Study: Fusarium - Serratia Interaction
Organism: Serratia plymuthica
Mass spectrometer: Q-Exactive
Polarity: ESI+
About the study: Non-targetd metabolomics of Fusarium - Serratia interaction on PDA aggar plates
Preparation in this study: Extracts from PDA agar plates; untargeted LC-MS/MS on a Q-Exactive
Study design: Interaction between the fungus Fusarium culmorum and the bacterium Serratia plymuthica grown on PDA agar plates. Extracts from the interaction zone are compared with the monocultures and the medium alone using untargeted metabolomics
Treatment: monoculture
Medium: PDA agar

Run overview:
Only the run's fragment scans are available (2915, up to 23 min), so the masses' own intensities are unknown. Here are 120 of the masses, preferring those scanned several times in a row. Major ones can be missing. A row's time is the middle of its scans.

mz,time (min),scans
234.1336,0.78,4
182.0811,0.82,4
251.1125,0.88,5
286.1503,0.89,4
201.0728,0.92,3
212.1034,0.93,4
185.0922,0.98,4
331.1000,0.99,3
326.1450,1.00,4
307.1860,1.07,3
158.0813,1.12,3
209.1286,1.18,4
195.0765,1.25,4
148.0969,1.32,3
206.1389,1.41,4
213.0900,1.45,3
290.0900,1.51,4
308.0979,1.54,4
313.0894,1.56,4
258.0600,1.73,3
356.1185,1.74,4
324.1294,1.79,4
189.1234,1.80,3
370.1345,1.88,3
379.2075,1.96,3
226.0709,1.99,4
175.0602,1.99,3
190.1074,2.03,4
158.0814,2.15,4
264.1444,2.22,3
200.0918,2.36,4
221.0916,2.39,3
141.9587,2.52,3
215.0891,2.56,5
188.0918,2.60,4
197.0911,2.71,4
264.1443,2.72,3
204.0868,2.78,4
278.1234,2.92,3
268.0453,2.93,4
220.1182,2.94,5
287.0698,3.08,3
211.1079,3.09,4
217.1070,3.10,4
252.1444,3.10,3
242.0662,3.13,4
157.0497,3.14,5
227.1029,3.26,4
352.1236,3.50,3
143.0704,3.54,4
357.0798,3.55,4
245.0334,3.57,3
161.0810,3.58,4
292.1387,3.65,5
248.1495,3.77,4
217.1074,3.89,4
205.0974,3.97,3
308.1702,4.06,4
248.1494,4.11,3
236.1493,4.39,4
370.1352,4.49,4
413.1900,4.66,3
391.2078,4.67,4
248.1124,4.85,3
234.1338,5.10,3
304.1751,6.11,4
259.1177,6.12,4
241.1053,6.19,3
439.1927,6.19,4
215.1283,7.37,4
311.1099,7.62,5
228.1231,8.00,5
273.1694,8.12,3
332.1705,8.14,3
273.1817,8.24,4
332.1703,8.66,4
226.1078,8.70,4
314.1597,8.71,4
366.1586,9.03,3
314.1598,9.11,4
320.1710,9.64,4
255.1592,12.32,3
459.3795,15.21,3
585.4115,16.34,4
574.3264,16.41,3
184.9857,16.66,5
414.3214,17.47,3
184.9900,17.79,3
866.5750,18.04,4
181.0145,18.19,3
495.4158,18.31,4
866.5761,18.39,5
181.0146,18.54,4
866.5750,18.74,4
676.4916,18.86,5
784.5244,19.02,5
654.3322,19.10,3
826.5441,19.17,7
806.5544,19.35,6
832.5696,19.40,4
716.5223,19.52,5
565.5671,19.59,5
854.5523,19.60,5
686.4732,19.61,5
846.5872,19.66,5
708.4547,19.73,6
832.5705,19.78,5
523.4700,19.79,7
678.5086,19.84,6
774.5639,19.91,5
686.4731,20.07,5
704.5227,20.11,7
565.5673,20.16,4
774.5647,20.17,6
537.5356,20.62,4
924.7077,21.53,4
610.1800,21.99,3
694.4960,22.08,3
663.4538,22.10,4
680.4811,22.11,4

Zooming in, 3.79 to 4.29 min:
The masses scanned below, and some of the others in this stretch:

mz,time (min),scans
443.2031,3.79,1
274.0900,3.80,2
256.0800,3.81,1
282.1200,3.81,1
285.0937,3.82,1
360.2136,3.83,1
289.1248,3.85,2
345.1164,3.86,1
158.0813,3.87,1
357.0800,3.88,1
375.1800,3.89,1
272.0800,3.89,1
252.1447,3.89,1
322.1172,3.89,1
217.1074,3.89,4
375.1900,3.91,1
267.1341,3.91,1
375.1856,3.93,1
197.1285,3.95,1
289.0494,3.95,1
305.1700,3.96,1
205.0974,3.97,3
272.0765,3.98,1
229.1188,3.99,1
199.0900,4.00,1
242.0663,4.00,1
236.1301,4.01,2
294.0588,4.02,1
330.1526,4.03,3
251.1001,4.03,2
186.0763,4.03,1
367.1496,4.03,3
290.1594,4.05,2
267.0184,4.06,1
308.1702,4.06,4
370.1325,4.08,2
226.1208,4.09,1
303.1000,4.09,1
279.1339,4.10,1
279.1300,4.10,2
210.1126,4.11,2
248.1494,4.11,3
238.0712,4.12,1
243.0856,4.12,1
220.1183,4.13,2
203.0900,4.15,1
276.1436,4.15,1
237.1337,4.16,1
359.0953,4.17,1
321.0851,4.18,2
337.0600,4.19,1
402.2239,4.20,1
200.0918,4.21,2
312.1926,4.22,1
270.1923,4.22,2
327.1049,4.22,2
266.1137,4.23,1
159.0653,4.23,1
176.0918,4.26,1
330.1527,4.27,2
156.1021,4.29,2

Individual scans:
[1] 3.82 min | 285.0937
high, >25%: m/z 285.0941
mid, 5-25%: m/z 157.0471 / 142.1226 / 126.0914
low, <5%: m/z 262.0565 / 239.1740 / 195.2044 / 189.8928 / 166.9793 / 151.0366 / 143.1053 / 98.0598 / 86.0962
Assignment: Unknown.

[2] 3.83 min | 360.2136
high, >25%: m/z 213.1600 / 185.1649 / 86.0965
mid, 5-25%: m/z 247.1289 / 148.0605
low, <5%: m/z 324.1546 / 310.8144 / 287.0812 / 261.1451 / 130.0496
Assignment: Likely formula C16H29N3O6 ([M+H]+, ion C16H30N3O6+). (p = 1.00). Likely class: Polypeptides.
Peak assignments:
  86.0965 C5H12N+
  148.0605 C5H10NO4+
  185.1649 C10H21N2O+
  213.1600 C11H21N2O2+
  247.1289 C10H19N2O5+
Possible structures for C16H29N3O6 [M+H]+ (probability):
  0.18 Leu-Val-Glu, CC(C)CC(N)C(=O)NC(C(=O)NC(CCC(=O)O)C(=O)O)C(C)C
  0.09 Ile-Val-Glu, CCC(C)C(N)C(=O)NC(C(=O)NC(CCC(=O)O)C(=O)O)C(C)C
  0.04 Val-Leu-Glu, CC(C)CC(NC(=O)C(N)C(C)C)C(=O)NC(CCC(=O)O)C(=O)O
  0.69 not listed

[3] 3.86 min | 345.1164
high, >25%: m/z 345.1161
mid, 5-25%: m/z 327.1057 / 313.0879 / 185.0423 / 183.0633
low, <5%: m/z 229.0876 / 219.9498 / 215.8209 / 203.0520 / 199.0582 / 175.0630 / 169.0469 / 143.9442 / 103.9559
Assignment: Likely formula C13H22O9 ([M+Na]+, ion C13H22NaO9+). (p = 0.94).
Peak assignments:
  169.0469 C6H10NaO4+
  183.0633 C7H12NaO4+
  185.0423 C6H10NaO5+
  199.0582 C7H12NaO5+
  203.0520 C6H12NaO6+
  327.1057 C13H20NaO8+ (H2O lost)
  345.1161 C13H22NaO9+ precursor

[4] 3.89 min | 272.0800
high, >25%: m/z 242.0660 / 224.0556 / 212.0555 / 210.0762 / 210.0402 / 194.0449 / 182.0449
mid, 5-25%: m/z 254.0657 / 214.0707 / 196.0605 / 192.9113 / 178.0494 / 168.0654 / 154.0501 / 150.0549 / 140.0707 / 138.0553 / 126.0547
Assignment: Likely metal adduct ion. (p = 0.62)

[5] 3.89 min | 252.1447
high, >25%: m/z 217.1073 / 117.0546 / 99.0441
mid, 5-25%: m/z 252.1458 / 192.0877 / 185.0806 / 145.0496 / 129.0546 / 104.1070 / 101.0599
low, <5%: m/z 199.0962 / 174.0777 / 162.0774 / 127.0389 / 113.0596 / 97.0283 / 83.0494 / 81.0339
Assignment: Likely formula C10H18O6 ([M+NH4]+, ion C10H22NO6+). (p = 0.97).
Peak assignments:
  81.0339 C5H5O+
  97.0283 C5H5O2+
  99.0441 C5H7O2+
  101.0599 C5H9O2+
  117.0546 C5H9O3+
  127.0389 C6H7O3+
  129.0546 C6H9O3+
  185.0806 C9H13O4+
  192.0877 C7H14NO5+ (C3H8O lost)
  217.1073 C10H17O5+ (H2O + NH3 lost)
  252.1458 C10H22NO6+ precursor

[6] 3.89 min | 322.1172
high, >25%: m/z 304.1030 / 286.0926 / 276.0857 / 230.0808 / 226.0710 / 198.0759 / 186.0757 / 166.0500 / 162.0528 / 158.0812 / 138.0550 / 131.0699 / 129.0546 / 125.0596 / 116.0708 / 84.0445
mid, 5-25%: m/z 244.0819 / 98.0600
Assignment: Low-mass fragments fit 116.0708 C5H10NO2+, 84.0445 C4H6NO+. Commonly read as 84.0445 (glutamate or glutamine fragment), though other structures fit.

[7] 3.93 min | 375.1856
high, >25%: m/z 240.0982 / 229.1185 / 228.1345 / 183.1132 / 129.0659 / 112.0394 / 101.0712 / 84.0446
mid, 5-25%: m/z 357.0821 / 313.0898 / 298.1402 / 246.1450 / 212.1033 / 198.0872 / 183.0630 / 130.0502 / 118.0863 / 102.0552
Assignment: Low-mass fragments fit 130.0502 C5H8NO3+, 129.0659 C5H9N2O2+, 118.0863 C5H12NO2+, 112.0394 C5H6NO2+, 102.0552 C4H8NO2+, 101.0712 C4H9N2O+, 84.0446 C4H6NO+. Commonly read as 84.0446 (glutamate or glutamine fragment), though other structures fit. Tentative formulas, best first: C15H27N4O7+ 0.11.

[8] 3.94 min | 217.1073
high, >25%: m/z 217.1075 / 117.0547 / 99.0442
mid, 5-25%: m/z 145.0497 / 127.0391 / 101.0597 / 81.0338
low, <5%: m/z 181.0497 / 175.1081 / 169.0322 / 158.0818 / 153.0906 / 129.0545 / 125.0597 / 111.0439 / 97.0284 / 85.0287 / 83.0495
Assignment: Elutes with scan 5, and the two masses fit one molecule, C10H18O6, as [M+NH4]+ there and [M+H-H2O]+ here. That would make the ion C10H17O5+.
Peak assignments:
  81.0338 C5H5O+
  83.0495 C5H7O+
  99.0442 C5H7O2+
  101.0597 C5H9O2+
  117.0547 C5H9O3+
  127.0391 C6H7O3+ (C4H10O2 lost)
  129.0545 C6H9O3+ (C4H8O2 lost)
  145.0497 C6H9O4+ (C4H8O lost)
  217.1075 C10H17O5+ precursor

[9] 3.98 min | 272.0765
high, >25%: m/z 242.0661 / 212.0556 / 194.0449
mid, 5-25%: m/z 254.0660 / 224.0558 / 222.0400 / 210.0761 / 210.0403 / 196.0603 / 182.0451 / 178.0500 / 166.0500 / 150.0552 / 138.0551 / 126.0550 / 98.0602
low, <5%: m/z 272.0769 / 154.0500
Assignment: Likely formula C11H13NO7 ([M+H]+, ion C11H14NO7+). (p = 0.86).
Peak assignments:
  98.0602 C5H8NO+
  126.0550 C6H8NO2+
  138.0551 C7H8NO2+
  150.0552 C8H8NO2+
  154.0500 C7H8NO3+
  166.0500 C8H8NO3+
  178.0500 C9H8NO3+ (C2H6O4 lost)
  182.0451 C8H8NO4+ (C3H6O3 lost)
  194.0449 C9H8NO4+ (C2H6O3 lost)
  196.0603 C9H10NO4+ (C2H4O3 lost)
  210.0403 C9H8NO5+ (C2H6O2 lost)
  210.0761 C10H12NO4+ (CH2O3 lost)
  212.0556 C9H10NO5+ (C2H4O2 lost)
  222.0400 C10H8NO5+
  224.0558 C10H10NO5+ (CH4O2 lost)
  242.0661 C10H12NO6+ (CH2O lost)
  254.0660 C11H12NO6+ (H2O lost)
  272.0769 C11H14NO7+ precursor

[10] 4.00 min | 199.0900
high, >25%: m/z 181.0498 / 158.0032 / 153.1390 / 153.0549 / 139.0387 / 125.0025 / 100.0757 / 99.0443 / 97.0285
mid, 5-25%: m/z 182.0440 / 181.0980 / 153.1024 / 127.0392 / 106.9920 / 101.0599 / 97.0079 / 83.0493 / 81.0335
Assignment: Low-mass fragments fit 153.1024 C8H13N2O+, 83.0493 C5H7O+.

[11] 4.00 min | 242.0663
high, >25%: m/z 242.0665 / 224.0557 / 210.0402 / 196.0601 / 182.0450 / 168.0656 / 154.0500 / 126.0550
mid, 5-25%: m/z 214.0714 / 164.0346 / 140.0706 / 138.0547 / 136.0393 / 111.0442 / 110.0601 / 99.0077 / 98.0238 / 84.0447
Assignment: Ion formula C10H12NO6+; adduct and structure open. (p = 1.00).
Peak assignments:
  84.0447 C4H6NO+
  98.0238 C4H4NO2+
  99.0077 C4H3O3+
  110.0601 C6H8NO+
  111.0442 C6H7O2+
  126.0550 C6H8NO2+
  136.0393 C7H6NO2+
  138.0547 C7H8NO2+
  140.0706 C7H10NO2+
  154.0500 C7H8NO3+ (C3H4O3 lost)
  164.0346 C8H6NO3+ (C2H6O3 lost)
  168.0656 C8H10NO3+ (C2H2O3 lost)
  182.0450 C8H8NO4+ (C2H4O2 lost)
  196.0601 C9H10NO4+ (CH2O2 lost)
  210.0402 C9H8NO5+ (CH4O lost)
  214.0714 C9H12NO5+ (CO lost)
  224.0557 C10H10NO5+ (H2O lost)
  242.0665 C10H12NO6+ precursor

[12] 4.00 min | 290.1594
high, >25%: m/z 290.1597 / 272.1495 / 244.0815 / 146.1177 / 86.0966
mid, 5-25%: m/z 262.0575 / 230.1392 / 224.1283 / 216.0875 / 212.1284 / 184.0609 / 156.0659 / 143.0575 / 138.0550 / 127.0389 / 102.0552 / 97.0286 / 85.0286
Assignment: Tentative composition C13H24NO6+. (p = 0.65).
Peak assignments:
  85.0286 C4H5O2+
  86.0966 C5H12N+
  97.0286 C5H5O2+
  102.0552 C4H8NO2+
  127.0389 C6H7O3+
  138.0550 C7H8NO2+
  146.1177 C7H16NO2+
  156.0659 C7H10NO3+
  212.1284 C11H18NO3+ (C2H6O3 lost)
  216.0875 C9H14NO5+ (C4H10O lost)
  224.1283 C12H18NO3+
  230.1392 C11H20NO4+ (C2H4O2 lost)
  272.1495 C13H22NO5+ (H2O lost)
  290.1597 C13H24NO6+ precursor

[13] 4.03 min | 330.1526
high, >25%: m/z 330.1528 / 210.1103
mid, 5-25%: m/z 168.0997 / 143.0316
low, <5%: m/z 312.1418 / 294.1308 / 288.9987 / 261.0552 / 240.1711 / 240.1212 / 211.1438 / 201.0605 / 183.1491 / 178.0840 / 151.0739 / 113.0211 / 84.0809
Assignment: Likely formula C13H25NO7 ([M+Na]+, ion C13H25NNaO7+). (p = 0.98).
Peak assignments:
  143.0316 C4H8NaO4+
  151.0739 C7H12NaO2+
  168.0997 C7H15NNaO2+
  178.0840 C8H13NNaO2+
  210.1103 C9H17NNaO3+
  240.1212 C10H19NNaO4+ (C3H6O3 lost)
  330.1528 C13H25NNaO7+ precursor

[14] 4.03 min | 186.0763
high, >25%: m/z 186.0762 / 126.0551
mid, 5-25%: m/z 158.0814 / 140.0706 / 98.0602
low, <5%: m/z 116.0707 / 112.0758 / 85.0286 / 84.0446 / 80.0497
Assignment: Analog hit: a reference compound | CCNC(CCCC(=O)O)C(=O)O | [M+H]+ | delta -4.0313 | -H4. That gives C8H11NO4 ([M+H]+). Reads as four fewer hydrogens (two more double bonds or rings). The formula is firmer than the structure.
Peak assignments:
  80.0497 C5H6N+
  84.0446 C4H6NO+
  98.0602 C5H8NO+ (C3H4O3 lost)
  112.0758 C6H10NO+ (C2H2O3 lost)
  116.0707 C5H10NO2+ (C3H2O2 lost)
  126.0551 C6H8NO2+ (C2H4O2 lost)
  140.0706 C7H10NO2+ (CH2O2 lost)
  186.0762 C8H12NO4+ precursor

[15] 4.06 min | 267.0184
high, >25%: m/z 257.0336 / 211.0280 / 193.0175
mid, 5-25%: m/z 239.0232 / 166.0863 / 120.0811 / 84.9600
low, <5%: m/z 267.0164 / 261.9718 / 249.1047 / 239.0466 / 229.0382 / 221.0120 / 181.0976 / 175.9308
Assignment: Likely metal adduct ion. (p = 0.89)

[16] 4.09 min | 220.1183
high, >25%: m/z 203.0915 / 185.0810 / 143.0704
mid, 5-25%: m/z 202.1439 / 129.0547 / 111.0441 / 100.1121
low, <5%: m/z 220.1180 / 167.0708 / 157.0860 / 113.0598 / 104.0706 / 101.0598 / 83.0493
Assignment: Ion formula C9H18NO5+; adduct and structure open. (p = 1.00).
Peak assignments:
  101.0598 C5H9O2+
  111.0441 C6H7O2+
  129.0547 C6H9O3+ (C3H9NO2 lost)
  143.0704 C7H11O3+ (C2H7NO2 lost)
  185.0810 C9H13O4+ (H2O + NH3 lost)
  203.0915 C9H15O5+ (NH3 lost)
  220.1180 C9H18NO5+ precursor

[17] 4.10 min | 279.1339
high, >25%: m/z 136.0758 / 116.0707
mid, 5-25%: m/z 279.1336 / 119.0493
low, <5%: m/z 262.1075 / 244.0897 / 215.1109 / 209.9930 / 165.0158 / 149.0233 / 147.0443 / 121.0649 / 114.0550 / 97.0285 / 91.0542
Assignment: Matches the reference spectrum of tyrosyl-proline. Formula C14H18N2O4, ion [M+H]+, structure NC(Cc1ccc(O)cc1)C(=O)N1CCCC1C(=O)O. Belongs to Organic acids and derivatives / Carboxylic acids and derivatives.
Peak assignments:
  91.0542 C7H7+ benzyl/tropylium
  114.0550 C5H8NO2+ from *N1CCCC1C(=O)O
  116.0707 C5H10NO2+ from *N1CCCC1C(=O)O
  119.0493 C8H7O+
  121.0649 C8H9O+
  136.0758 C8H10NO+ tyrosine immonium
  147.0443 C9H7O2+
  262.1075 C14H16NO4+ (NH3 lost)
  279.1336 C14H19N2O4+ precursor

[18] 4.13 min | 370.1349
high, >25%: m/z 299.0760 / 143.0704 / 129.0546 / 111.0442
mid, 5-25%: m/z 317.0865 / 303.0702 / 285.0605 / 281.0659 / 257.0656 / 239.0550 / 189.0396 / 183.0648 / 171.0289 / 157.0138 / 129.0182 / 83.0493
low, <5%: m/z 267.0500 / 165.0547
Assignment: Likely formula C13H20O11 ([M+NH4]+, ion C13H24NO11+). (p = 0.99).
Peak assignments:
  83.0493 C5H7O+
  111.0442 C6H7O2+
  129.0182 C5H5O4+
  129.0546 C6H9O3+
  143.0704 C7H11O3+
  157.0138 C6H5O5+
  165.0547 C9H9O3+
  171.0289 C7H7O5+
  183.0648 C9H11O4+
  189.0396 C7H9O6+
  239.0550 C11H11O6+
  257.0656 C11H13O7+
  267.0500 C12H11O7+
  281.0659 C13H13O7+
  285.0605 C12H13O8+
  299.0760 C13H15O8+
  303.0702 C12H15O9+
  317.0865 C13H17O9+ (2 H2O + NH3 lost)

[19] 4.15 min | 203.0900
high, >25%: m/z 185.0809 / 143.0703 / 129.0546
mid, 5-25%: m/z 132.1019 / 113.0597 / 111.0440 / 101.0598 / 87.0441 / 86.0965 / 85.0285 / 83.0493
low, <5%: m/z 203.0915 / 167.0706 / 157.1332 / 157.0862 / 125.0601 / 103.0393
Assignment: Ion formula C9H15O5+; adduct and structure open. (p = 1.00).
Peak assignments:
  83.0493 C5H7O+
  85.0285 C4H5O2+
  87.0441 C4H7O2+
  101.0598 C5H9O2+
  111.0440 C6H7O2+ (C3H8O3 lost)
  113.0597 C6H9O2+ (C3H6O3 lost)
  129.0546 C6H9O3+ (C3H6O2 lost)
  143.0703 C7H11O3+ (C2H4O2 lost)
  185.0809 C9H13O4+ (H2O lost)
  203.0915 C9H15O5+ precursor

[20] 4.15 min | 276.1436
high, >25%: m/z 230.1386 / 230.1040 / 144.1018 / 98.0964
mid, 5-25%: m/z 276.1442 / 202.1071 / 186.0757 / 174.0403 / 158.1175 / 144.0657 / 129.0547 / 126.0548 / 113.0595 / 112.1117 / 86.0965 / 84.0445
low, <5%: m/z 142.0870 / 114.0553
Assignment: Likely formula C12H21NO6 ([M+H]+, ion C12H22NO6+). (p = 0.91). Likely class: Carboxylic acids and derivatives.
Peak assignments:
  84.0445 C4H6NO+
  86.0965 C5H12N+
  98.0964 C6H12N+
  112.1117 C7H14N+
  113.0595 C6H9O2+
  114.0553 C5H8NO2+
  126.0548 C6H8NO2+
  129.0547 C6H9O3+
  142.0870 C7H12NO2+
  144.0657 C6H10NO3+
  144.1018 C7H14NO2+
  158.1175 C8H16NO2+
  174.0403 C6H8NO5+
  186.0757 C8H12NO4+ (C4H10O2 lost)
  202.1071 C9H16NO4+ (C3H6O2 lost)
  230.1386 C11H20NO4+ (CH2O2 lost)
  276.1442 C12H22NO6+ precursor
Possible structures for C12H21NO6 [M+H]+ (probability):
  0.12 2-[bis(2-carboxyethyl)amino]-3-methylpentanoic acid, CCC(C)C(C(=O)O)N(CCC(=O)O)CCC(=O)O
  0.88 not listed

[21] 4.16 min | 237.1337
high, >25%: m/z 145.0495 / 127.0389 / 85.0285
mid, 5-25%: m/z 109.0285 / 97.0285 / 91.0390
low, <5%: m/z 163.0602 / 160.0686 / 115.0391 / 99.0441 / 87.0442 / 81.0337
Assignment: Likely formula C10H20O6 ([M+H]+, ion C10H21O6+). (p = 0.99). Likely class: Organooxygen compounds.
Peak assignments:
  81.0337 C5H5O+
  85.0285 C4H5O2+
  91.0390 C3H7O3+
  97.0285 C5H5O2+
  99.0441 C5H7O2+
  109.0285 C6H5O2+
  127.0389 C6H7O3+
Possible structures for C10H20O6 [M+H]+ (probability):
  0.11 Butyl-a-glucopyranoside, CCCCOC1OC(CO)C(O)C(O)C1O
  0.05 2-butan-2-yloxy-6-(hydroxymethyl)oxane-3,4,5-triol, CCC(C)OC1OC(CO)C(O)C(O)C1O
  0.05 2-(hydroxymethyl)-6-(2-methylpropoxy)oxane-3,4,5-triol, CC(C)COC1OC(CO)C(O)C(O)C1O
  0.79 not listed

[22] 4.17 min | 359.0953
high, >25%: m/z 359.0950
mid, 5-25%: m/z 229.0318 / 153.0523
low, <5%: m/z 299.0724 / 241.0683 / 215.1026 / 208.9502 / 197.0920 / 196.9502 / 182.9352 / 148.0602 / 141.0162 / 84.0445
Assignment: Likely formula C13H20O10 ([M+Na]+, ion C13H20NaO10+). (p = 0.92).
Peak assignments:
  153.0523 C6H10NaO3+
  229.0318 C7H10NaO7+
  241.0683 C9H14NaO6+
  299.0724 C11H16NaO8+ (C2H4O2 lost)
  359.0950 C13H20NaO10+ precursor

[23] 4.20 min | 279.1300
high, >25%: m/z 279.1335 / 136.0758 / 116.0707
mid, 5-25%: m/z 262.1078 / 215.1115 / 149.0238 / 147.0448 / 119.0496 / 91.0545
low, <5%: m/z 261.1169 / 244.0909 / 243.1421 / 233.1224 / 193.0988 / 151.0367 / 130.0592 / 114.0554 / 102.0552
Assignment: Tentative formulas, best first: C9H19N4O6+ 0.86. If right, neutral C9H18N4O6, [M+H]+. Assuming C9H19N4O6+: fragment formulas: 136.0758 C8H10NO+, 116.0707 C5H10NO2+, 91.0545 C7H7+.

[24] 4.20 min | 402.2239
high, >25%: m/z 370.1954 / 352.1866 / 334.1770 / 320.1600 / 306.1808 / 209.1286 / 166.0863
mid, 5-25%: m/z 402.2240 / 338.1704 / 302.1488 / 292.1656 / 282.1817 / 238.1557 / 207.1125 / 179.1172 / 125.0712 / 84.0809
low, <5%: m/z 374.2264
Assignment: Low-mass fragments fit 125.0712 C6H9N2O+, 84.0809 C5H10N+. Tentative formulas, best first: C18H32N3O7+ 0.36.

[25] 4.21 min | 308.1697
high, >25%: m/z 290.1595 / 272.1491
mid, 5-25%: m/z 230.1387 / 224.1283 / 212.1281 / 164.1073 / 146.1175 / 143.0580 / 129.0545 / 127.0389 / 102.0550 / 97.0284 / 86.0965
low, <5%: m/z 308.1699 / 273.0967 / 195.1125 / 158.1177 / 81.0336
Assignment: Comes out with scan 13, and together they fit one molecule, C13H25NO7, as [M+Na]+ there and [M+H]+ here. The ion is then C13H26NO7+.
Peak assignments:
  86.0965 C5H12N+
  97.0284 C5H5O2+
  127.0389 C6H7O3+
  146.1175 C7H16NO2+
  158.1177 C8H16NO2+
  164.1073 C10H14NO+
  212.1281 C11H18NO3+
  224.1283 C12H18NO3+
  230.1387 C11H20NO4+ (C2H6O3 lost)
  272.1491 C13H22NO5+ (2 H2O lost)
  290.1595 C13H24NO6+ (H2O lost)
  308.1699 C13H26NO7+ precursor

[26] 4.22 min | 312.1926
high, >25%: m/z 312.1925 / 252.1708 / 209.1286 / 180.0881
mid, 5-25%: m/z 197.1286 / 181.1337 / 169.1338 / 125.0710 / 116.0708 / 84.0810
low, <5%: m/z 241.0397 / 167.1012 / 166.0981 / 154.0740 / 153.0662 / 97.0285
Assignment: Mass differences fit C2H4O2 to 252.1708. Low-mass fragments fit 169.1338 C9H17N2O+, 116.0708 C5H10NO2+, 84.0810 C5H10N+.

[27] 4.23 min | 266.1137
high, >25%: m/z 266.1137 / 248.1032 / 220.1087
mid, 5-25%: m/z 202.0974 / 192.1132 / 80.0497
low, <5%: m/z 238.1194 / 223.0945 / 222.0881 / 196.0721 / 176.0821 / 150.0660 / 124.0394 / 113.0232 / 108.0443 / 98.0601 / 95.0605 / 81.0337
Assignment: Likely formula C12H15N3O4 ([M+H]+, ion C12H16N3O4+). (p = 0.99). Likely class: Carboxylic acids and derivatives.
Peak assignments:
  80.0497 C5H6N+
  81.0337 C5H5O+
  95.0605 C5H7N2+
  98.0601 C5H8NO+
  108.0443 C6H6NO+
  192.1132 C10H14N3O+ (C2H2O3 lost)
  202.0974 C11H12N3O+ (CH2O2 + H2O lost)
  220.1087 C11H14N3O2+ (CH2O2 lost)
  222.0881 C10H12N3O3+ (C2H4O lost)
  238.1194 C11H16N3O3+ (CO lost)
  248.1032 C12H14N3O3+ (H2O lost)
  266.1137 C12H16N3O4+ precursor

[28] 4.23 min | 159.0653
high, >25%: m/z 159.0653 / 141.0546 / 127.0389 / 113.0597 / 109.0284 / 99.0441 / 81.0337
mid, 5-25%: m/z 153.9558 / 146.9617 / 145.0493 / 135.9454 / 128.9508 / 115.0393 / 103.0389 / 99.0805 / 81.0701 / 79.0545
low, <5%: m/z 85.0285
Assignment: Ion formula C7H11O4+; adduct and structure open. (p = 1.00).
Peak assignments:
  79.0545 C6H7+ (CH4O4 lost)
  81.0337 C5H5O+ (C2H6O3 lost)
  81.0701 C6H9+ (CH2O4 lost)
  85.0285 C4H5O2+ (C3H6O2 lost)
  99.0441 C5H7O2+ (C2H4O2 lost)
  103.0389 C4H7O3+ (C3H4O lost)
  109.0284 C6H5O2+
  113.0597 C6H9O2+ (CH2O2 lost)
  115.0393 C5H7O3+ (C2H4O lost)
  127.0389 C6H7O3+ (CH4O lost)
  141.0546 C7H9O3+ (H2O lost)
  145.0493 C6H9O4+ (CH2 lost)
  159.0653 C7H11O4+ precursor

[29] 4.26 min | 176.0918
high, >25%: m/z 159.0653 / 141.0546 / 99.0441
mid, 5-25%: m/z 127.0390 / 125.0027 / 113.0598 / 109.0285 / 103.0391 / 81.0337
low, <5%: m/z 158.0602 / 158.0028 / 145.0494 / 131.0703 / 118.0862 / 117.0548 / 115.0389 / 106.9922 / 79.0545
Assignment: Likely formula C7H10O4 ([M+NH4]+, ion C7H14NO4+). (p = 0.97).
Peak assignments:
  81.0337 C5H5O+
  99.0441 C5H7O2+ (C2H7NO2 lost)
  103.0391 C4H7O3+ (C3H7NO lost)
  109.0285 C6H5O2+
  113.0598 C6H9O2+ (CH5NO2 lost)
  127.0390 C6H7O3+
  141.0546 C7H9O3+ (H2O + NH3 lost)
  159.0653 C7H11O4+ (NH3 lost)

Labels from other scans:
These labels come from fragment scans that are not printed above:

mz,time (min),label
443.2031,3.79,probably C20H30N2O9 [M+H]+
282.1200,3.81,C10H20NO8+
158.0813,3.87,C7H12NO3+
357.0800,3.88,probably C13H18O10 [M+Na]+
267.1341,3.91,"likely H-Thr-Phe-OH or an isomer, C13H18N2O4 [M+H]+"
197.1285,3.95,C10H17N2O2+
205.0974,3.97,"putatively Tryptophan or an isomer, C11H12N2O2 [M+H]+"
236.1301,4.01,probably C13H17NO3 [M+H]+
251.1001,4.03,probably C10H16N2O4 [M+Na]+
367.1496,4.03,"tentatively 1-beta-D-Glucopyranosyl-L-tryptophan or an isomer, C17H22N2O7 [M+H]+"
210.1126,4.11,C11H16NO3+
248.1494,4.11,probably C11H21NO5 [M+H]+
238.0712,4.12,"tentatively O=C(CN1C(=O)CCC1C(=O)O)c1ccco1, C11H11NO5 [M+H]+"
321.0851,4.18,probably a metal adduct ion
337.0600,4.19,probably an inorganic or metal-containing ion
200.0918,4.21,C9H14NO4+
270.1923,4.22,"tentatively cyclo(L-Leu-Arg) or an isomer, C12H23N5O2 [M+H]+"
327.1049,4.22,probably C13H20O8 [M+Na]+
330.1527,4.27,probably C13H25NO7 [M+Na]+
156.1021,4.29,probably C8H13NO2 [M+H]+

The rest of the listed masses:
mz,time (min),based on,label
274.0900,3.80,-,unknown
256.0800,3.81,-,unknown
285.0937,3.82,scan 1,unknown
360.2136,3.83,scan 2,probably C16H29N3O6 [M+H]+
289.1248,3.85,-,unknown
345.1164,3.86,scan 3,probably C13H22O9 [M+Na]+
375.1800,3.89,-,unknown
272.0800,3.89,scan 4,probably a metal adduct ion
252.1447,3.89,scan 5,probably C10H18O6 [M+NH4]+
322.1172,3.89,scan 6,unknown
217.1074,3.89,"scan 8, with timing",probably [M+H-H2O]+ of the molecule that gives 252.1447 (C10H18O6)
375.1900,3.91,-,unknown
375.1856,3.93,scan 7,unknown
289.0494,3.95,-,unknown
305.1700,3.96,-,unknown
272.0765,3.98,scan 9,probably C11H13NO7 [M+H]+
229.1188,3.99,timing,probably [M+H]+ of the molecule that gives 251.1001 (C10H16N2O4)
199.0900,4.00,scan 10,unknown
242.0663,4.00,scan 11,C10H12NO6+
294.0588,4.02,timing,probably [M+Na]+ of the molecule that gives 272.0765 (C11H13NO7)
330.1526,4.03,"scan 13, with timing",probably [M+Na]+ of the molecule that gives 308.1702 (C13H25NO7)
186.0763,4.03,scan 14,probably C8H11NO4 [M+H]+
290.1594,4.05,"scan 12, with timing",probably [M+H-H2O]+ of the molecule that gives 308.1702 (C13H25NO7)
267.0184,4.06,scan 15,probably a metal adduct ion
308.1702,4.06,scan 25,probably C13H25NO7 [M+H]+
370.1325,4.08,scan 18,probably C13H20O11 [M+NH4]+
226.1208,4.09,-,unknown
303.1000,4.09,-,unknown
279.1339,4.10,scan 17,"putatively tyrosyl-proline, C14H18N2O4 [M+H]+"
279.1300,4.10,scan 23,unknown
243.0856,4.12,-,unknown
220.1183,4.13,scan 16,C9H18NO5+
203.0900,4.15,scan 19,C9H15O5+
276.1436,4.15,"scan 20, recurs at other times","probably C12H21NO6 [M+H]+ (perhaps background, or a peak's tail)"
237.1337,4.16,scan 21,probably C10H20O6 [M+H]+
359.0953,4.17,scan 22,probably C13H20O10 [M+Na]+
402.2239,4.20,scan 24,unknown
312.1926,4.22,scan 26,unknown
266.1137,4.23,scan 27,probably C12H15N3O4 [M+H]+
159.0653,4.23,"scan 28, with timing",probably [M+H]+ of the molecule that gives 176.0918 (C7H10O4)
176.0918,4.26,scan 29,probably C7H10O4 [M+NH4]+

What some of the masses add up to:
- At 3.89 min, 2 masses probably come from one molecule, C10H18O6: 252.1447 [M+NH4]+ and 217.1074 [M+H-H2O]+.
- At 3.98 min, 2 masses probably come from one molecule, C11H13NO7: 272.0765 [M+H]+ and 294.0588 [M+Na]+.
- At 4.03 min, 2 masses probably come from one molecule, C10H16N2O4: 251.1001 [M+Na]+ and 229.1188 [M+H]+.
- At 4.06 min, 3 masses probably come from one molecule, C13H25NO7: 308.1702 [M+H]+, 330.1526 [M+Na]+ and 290.1594 [M+H-H2O]+.
- At 4.26 min, 2 masses probably come from one molecule, C7H10O4: 176.0918 [M+NH4]+ and 159.0653 [M+H]+.